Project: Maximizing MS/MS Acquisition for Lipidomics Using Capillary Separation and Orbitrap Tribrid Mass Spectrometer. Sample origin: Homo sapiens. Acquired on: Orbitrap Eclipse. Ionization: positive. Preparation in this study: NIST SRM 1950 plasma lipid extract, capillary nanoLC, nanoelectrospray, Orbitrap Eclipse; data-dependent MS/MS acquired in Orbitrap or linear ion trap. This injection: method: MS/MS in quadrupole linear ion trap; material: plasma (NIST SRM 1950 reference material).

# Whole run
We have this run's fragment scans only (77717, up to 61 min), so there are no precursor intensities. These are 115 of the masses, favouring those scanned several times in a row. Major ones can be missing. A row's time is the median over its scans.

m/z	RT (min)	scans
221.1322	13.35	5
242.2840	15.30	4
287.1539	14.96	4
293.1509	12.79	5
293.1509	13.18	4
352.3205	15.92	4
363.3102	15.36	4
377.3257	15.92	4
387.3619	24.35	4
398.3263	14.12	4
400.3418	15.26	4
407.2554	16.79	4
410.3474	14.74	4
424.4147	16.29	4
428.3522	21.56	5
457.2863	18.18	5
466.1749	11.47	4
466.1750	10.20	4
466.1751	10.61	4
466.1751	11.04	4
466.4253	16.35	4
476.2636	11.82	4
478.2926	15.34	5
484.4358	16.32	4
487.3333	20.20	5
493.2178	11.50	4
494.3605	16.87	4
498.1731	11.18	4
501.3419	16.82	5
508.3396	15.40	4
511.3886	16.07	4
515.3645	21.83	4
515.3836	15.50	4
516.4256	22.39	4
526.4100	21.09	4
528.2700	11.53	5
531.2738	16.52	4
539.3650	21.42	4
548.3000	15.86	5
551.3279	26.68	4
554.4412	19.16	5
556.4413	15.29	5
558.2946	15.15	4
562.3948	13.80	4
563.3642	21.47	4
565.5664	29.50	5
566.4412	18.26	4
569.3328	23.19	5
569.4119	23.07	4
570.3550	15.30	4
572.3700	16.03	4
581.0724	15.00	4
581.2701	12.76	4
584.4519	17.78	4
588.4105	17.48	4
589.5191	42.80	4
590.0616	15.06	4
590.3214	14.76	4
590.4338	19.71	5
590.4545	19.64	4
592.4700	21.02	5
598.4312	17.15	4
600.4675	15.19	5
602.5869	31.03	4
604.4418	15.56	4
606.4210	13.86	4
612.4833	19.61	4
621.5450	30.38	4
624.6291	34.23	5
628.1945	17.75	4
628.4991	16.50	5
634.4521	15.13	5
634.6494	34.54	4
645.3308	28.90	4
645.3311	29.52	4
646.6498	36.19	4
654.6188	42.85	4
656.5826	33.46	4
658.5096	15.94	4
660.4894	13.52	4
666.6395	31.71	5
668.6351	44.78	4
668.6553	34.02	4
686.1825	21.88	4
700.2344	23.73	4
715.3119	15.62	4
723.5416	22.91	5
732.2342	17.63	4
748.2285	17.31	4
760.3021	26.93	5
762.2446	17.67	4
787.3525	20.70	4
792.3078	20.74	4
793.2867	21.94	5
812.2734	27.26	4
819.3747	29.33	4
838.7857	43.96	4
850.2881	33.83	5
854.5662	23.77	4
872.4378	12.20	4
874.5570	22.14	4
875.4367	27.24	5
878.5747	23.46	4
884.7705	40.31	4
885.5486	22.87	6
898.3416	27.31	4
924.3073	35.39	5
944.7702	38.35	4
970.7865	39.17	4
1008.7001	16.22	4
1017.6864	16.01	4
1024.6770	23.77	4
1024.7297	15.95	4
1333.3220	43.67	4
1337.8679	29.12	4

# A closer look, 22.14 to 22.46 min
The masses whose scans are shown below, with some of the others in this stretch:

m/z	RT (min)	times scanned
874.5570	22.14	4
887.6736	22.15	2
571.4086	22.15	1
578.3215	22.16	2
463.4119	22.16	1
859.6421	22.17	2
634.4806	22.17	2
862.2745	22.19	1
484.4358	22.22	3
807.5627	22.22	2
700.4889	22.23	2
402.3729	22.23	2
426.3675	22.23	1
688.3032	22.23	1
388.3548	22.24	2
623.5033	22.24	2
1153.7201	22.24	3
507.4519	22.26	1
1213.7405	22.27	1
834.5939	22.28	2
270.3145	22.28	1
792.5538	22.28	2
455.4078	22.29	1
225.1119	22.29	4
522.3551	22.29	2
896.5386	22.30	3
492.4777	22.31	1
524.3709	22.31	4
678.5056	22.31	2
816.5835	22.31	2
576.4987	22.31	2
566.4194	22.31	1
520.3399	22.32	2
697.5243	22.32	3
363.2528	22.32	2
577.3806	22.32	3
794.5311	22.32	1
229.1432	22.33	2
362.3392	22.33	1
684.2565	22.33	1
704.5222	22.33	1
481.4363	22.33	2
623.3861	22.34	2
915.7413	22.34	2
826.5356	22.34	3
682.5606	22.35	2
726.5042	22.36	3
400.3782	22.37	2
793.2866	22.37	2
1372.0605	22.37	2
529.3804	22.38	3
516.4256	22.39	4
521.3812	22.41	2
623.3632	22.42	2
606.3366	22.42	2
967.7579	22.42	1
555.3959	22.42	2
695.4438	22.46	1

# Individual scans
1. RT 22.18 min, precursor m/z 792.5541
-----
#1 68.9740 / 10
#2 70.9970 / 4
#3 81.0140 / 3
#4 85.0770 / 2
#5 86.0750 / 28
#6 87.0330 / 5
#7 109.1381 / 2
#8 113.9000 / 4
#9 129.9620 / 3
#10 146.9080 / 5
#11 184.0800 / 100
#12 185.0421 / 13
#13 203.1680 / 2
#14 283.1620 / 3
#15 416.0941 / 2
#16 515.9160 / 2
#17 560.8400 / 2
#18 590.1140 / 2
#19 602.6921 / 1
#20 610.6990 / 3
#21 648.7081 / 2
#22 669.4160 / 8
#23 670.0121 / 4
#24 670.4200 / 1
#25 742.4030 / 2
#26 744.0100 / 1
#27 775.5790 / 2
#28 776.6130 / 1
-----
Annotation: Best ion formula, uncertain: C45H79NO8P+.

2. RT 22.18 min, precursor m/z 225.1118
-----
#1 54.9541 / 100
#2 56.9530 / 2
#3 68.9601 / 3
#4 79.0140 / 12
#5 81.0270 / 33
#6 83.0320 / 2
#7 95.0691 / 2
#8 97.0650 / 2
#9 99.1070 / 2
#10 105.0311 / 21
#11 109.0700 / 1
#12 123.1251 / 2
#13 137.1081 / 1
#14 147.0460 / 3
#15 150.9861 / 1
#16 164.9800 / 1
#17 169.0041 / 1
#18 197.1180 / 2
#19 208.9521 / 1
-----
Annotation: Composition C12H17O4+; not identified further. A better scan would help confirm this. Some main peaks are unassigned, so the spectrum may be mixed.

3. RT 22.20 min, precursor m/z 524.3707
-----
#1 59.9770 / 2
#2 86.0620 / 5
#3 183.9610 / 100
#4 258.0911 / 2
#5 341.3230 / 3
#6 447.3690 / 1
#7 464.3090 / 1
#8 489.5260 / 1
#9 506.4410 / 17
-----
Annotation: Best ion formula, uncertain: C26H55NO7P+. Some main peaks are unassigned, so the spectrum may be mixed.

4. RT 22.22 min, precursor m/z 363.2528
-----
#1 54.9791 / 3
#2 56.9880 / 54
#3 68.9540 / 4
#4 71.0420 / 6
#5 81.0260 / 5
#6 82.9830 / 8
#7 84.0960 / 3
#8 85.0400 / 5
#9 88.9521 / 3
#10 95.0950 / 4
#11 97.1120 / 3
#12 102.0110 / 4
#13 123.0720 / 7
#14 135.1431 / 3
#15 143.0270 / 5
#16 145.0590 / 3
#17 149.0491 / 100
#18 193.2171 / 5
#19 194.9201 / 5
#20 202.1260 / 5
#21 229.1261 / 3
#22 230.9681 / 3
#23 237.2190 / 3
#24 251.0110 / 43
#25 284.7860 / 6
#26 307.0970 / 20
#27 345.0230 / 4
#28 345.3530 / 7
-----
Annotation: Best ion formula, uncertain: C22H35O4+. A better scan would help confirm this. Some main peaks are unassigned, so the spectrum may be mixed.

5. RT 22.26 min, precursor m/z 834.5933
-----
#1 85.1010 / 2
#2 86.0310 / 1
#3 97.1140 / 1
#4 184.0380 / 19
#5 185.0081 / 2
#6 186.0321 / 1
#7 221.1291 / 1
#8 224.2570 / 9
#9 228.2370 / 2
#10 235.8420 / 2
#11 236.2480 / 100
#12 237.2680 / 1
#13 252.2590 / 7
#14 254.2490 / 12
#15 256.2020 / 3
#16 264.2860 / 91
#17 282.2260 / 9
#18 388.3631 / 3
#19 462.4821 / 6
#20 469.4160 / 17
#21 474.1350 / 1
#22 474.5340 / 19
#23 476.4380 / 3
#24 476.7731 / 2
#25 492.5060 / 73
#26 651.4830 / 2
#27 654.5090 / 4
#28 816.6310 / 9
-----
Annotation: Best ion formula, uncertain: C44H84NO13+. A better scan would help confirm this.

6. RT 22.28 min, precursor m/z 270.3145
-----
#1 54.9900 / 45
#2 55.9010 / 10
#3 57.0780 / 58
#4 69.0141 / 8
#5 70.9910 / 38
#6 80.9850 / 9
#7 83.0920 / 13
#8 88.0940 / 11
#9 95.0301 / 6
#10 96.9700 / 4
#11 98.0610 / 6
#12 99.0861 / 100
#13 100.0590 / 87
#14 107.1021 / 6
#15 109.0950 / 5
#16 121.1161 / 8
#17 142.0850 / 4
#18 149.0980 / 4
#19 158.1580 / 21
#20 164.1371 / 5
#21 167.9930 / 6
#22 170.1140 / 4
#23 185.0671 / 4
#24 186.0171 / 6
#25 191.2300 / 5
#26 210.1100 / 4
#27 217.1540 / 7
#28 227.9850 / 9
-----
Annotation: Best ion formula, uncertain: C18H40N+. A better scan would help confirm this. Some main peaks are unassigned, so the spectrum may be mixed.

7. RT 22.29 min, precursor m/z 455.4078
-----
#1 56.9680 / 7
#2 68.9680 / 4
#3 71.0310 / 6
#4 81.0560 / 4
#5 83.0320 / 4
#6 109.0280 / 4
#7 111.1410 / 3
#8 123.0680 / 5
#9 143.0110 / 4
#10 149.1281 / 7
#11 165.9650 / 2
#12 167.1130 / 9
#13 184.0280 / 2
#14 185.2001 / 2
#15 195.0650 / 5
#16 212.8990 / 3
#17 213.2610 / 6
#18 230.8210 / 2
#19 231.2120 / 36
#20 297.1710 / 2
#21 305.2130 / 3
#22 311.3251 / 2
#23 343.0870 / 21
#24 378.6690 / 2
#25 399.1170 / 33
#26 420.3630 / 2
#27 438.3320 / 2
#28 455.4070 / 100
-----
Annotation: Unassigned.

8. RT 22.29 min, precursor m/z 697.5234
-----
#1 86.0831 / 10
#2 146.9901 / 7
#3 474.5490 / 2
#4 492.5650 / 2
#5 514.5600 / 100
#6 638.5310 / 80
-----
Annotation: Likely inorganic or metal-containing ion.

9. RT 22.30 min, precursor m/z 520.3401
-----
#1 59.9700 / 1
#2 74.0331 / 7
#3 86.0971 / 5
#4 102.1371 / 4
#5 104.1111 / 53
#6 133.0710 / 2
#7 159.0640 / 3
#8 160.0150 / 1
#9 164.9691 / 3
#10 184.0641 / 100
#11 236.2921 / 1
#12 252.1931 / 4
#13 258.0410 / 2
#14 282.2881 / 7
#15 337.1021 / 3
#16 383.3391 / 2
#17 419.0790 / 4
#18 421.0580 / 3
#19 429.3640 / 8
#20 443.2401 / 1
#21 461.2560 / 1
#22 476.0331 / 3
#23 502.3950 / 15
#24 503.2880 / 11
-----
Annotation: Composition C26H51NO7P+; not identified further. Likely class: Glycerophospholipids.
Peaks: 86.0971: C5H12N+

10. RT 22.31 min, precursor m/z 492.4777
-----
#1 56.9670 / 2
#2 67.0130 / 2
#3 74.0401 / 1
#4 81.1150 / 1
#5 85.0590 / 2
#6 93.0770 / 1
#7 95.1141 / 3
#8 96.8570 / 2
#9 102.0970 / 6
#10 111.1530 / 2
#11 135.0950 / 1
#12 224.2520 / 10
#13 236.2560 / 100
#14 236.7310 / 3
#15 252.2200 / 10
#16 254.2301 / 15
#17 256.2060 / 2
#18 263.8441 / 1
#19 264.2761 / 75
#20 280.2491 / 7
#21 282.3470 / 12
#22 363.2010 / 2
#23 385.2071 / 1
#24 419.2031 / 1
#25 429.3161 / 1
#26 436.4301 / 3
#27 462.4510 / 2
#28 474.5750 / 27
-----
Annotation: Best ion formula, uncertain: C32H62NO2+. A better scan would help confirm this. Some main peaks are unassigned, so the spectrum may be mixed.

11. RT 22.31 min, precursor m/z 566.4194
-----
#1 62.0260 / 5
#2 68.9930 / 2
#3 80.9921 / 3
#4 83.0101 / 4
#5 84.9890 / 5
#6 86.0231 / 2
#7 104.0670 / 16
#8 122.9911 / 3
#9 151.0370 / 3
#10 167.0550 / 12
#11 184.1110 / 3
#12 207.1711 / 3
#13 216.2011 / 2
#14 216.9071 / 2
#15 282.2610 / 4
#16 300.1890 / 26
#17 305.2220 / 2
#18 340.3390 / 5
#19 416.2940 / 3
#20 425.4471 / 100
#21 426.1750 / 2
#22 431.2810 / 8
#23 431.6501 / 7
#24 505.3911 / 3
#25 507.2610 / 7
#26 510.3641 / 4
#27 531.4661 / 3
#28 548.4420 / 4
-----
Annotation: Best ion formula, uncertain: C29H61NO7P+. A better scan would help confirm this.

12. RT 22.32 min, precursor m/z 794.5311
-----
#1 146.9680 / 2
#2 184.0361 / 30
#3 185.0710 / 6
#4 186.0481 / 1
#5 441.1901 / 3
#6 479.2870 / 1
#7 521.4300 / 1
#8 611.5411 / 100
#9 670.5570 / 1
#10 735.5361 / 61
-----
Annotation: Best ion formula, uncertain: C42H78NNaO9P+. A better scan would help confirm this.

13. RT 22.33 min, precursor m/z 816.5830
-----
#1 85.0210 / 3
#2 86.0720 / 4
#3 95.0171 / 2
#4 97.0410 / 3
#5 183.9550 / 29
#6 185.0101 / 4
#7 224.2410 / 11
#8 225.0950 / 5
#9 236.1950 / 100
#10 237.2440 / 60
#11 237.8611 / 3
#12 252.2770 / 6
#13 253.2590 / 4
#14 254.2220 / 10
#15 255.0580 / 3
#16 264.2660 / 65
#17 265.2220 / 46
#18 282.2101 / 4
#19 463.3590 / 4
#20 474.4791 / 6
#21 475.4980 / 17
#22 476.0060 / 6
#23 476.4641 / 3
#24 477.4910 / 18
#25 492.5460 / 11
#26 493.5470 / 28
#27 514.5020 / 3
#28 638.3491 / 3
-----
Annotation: Best ion formula, uncertain: C44H82NO12+.

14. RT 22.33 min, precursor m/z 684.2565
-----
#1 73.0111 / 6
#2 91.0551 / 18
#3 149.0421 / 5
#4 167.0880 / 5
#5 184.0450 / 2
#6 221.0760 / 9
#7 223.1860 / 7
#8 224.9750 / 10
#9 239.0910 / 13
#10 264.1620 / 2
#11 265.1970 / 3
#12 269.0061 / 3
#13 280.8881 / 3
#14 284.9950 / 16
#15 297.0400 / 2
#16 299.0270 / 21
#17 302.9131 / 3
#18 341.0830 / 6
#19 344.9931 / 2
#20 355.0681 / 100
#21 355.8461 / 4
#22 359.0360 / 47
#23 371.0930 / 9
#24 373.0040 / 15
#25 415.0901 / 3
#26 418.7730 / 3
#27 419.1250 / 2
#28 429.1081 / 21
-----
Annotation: Likely siloxane background ion. A better scan would help confirm this.

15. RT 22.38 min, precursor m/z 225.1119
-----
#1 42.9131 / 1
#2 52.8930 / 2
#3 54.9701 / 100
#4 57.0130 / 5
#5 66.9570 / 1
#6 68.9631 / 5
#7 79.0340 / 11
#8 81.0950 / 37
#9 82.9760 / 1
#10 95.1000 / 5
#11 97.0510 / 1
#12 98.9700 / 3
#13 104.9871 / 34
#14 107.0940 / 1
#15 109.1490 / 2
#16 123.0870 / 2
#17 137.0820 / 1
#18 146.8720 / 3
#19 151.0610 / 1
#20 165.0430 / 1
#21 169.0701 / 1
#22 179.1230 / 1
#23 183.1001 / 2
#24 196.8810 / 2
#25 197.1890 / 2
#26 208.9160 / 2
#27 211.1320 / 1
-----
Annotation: Composition C12H17O4+; not identified further. A better scan would help confirm this. Some main peaks are unassigned, so the spectrum may be mixed.

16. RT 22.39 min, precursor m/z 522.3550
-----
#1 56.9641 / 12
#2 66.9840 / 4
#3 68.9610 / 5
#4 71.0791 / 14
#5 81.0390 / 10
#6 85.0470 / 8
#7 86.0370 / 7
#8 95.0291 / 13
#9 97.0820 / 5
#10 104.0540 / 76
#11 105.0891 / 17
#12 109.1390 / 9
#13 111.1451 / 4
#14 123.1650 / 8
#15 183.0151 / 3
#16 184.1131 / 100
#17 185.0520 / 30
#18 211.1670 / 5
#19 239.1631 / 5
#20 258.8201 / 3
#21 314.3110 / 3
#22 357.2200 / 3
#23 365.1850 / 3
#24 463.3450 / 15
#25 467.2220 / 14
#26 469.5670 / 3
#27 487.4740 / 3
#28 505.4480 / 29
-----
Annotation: Composition C26H53NO7P+; not identified further. A better scan would help confirm this. Some main peaks are unassigned, so the spectrum may be mixed.

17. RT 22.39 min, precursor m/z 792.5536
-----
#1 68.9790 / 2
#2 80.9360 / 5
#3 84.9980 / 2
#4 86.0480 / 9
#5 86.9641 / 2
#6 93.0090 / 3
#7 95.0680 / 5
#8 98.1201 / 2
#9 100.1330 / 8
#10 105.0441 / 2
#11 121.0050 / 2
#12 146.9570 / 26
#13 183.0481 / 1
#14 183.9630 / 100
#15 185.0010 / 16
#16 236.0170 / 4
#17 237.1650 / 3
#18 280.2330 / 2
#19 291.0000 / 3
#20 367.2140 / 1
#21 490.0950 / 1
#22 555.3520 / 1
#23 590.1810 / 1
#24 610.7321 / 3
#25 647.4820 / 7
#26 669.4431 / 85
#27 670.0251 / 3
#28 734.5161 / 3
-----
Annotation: Best ion formula, uncertain: C45H79NO8P+.
Peaks: 183.9630: C2H3NO7P+

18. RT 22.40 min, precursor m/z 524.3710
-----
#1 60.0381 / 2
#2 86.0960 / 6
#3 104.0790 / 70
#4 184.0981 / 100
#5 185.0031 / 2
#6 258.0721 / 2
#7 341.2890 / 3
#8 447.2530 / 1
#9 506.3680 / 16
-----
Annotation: Composition C26H55NO7P+; not identified further. A better scan would help confirm this.

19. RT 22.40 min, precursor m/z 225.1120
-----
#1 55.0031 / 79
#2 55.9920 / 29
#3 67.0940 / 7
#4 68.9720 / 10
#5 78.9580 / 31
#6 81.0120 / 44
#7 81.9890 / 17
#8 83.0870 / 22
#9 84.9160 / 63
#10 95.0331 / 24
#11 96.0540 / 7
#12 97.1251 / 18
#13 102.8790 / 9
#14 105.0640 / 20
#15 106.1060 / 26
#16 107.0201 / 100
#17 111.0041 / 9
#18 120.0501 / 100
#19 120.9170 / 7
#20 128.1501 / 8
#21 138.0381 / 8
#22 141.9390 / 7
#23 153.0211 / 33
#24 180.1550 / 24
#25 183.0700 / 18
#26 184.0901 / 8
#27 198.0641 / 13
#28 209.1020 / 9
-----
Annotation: Composition C12H17O4+; not identified further. A better scan would help confirm this. Some main peaks are unassigned, so the spectrum may be mixed.

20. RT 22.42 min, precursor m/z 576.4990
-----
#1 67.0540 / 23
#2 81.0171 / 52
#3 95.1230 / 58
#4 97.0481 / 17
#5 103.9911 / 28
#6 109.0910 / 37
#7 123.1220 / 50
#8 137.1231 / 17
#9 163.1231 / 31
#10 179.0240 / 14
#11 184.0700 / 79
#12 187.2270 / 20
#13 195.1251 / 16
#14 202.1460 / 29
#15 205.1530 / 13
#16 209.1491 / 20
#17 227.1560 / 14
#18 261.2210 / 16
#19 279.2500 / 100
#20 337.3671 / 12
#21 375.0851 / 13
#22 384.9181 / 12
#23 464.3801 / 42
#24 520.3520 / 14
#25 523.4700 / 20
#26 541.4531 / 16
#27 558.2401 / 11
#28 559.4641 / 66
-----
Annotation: No annotation.

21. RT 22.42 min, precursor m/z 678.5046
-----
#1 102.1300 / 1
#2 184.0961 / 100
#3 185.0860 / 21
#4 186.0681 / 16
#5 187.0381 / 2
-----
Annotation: Probably PC 28:0, C36H72NO8P, as [M+H]+. A better scan would help confirm this.
Peaks: 184.0961: C9H14NO3+

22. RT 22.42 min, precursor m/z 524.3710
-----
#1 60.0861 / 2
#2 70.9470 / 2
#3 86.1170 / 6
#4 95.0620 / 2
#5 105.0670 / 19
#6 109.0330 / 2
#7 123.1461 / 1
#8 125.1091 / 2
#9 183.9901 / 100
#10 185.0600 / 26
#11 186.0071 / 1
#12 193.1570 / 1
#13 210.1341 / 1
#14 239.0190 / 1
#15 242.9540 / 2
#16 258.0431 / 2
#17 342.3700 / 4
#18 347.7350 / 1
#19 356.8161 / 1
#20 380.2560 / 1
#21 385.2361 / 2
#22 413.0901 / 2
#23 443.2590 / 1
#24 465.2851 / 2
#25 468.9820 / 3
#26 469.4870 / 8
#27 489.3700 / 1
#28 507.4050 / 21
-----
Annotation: Best ion formula, uncertain: C26H55NO7P+. A better scan would help confirm this. Some main peaks are unassigned, so the spectrum may be mixed.

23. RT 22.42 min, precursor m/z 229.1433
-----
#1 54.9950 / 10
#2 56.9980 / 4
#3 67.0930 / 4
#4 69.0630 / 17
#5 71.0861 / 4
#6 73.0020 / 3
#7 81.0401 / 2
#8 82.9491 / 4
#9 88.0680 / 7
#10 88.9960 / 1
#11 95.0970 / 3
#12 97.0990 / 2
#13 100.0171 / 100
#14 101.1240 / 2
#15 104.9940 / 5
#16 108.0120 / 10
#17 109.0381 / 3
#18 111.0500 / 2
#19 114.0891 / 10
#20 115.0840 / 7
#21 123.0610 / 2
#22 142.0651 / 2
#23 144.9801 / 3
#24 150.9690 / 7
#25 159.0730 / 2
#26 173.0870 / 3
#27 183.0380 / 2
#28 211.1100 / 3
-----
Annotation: Best ion formula, uncertain: C12H21O4+. Another ion of the same compound would help confirm this. Some main peaks are unassigned, so the spectrum may be mixed.

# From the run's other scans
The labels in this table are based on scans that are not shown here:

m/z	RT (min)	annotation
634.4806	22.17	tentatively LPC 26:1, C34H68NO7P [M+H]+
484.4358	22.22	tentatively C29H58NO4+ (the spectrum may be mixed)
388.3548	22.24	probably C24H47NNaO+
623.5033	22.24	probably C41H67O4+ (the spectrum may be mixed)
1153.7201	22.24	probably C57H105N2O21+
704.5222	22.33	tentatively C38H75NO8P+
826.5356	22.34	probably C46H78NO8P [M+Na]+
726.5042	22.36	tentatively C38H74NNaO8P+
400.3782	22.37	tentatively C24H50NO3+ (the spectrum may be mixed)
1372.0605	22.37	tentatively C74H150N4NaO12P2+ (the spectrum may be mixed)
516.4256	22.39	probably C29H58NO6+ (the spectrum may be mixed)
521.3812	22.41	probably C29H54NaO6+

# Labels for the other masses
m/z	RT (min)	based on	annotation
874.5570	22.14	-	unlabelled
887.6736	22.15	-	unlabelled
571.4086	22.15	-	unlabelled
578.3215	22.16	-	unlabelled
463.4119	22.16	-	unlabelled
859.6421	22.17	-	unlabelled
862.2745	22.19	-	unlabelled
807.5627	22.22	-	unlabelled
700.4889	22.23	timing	probably [M+Na]+ of the molecule that gives 678.5056 (likely PC 28:0)
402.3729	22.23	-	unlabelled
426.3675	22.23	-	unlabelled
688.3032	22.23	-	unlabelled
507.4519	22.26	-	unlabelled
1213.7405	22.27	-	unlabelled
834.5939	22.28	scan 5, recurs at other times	tentatively C44H84NO13+ (perhaps background, or a peak's tail)
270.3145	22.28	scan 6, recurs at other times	tentatively C18H40N+ (the spectrum may be mixed) (perhaps background, or a peak's tail)
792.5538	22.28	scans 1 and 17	tentatively C45H79NO8P+
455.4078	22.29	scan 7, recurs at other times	unlabelled (perhaps background, or a peak's tail)
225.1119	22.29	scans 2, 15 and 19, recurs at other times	probably C12H17O4+ (the spectrum may be mixed) (perhaps background, or a peak's tail)
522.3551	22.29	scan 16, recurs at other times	probably C26H53NO7P+ (the spectrum may be mixed) (perhaps background, or a peak's tail)
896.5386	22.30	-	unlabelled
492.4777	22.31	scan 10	tentatively C32H62NO2+ (the spectrum may be mixed)
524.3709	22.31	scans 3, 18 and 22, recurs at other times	tentatively C26H55NO7P+ (the spectrum may be mixed) (perhaps background, or a peak's tail)
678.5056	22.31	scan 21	likely PC 28:0, C36H72NO8P [M+H]+
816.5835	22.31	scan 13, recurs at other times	tentatively C44H82NO12+ (perhaps background, or a peak's tail)
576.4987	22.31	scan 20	unlabelled
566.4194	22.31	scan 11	tentatively C29H61NO7P+
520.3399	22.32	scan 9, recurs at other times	C26H51NO7P+ (perhaps background, or a peak's tail)
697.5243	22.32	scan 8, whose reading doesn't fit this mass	unlabelled
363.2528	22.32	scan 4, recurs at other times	tentatively C22H35O4+ (the spectrum may be mixed) (perhaps background, or a peak's tail)
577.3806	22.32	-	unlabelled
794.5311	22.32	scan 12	tentatively C42H78NNaO9P+
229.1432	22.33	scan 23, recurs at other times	tentatively C12H21O4+ (the spectrum may be mixed) (perhaps background, or a peak's tail)
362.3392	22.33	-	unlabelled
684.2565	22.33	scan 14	probably a siloxane background ion
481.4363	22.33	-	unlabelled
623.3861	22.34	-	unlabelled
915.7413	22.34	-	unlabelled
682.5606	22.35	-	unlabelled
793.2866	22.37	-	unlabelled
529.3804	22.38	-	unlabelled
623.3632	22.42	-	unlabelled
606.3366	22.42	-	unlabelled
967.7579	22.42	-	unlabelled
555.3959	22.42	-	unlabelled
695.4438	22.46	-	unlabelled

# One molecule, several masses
- At 22.31 min, 2 masses probably come from one molecule, likely PC 28:0 (C36H72NO8P): 678.5056 [M+H]+ and 700.4889 [M+Na]+.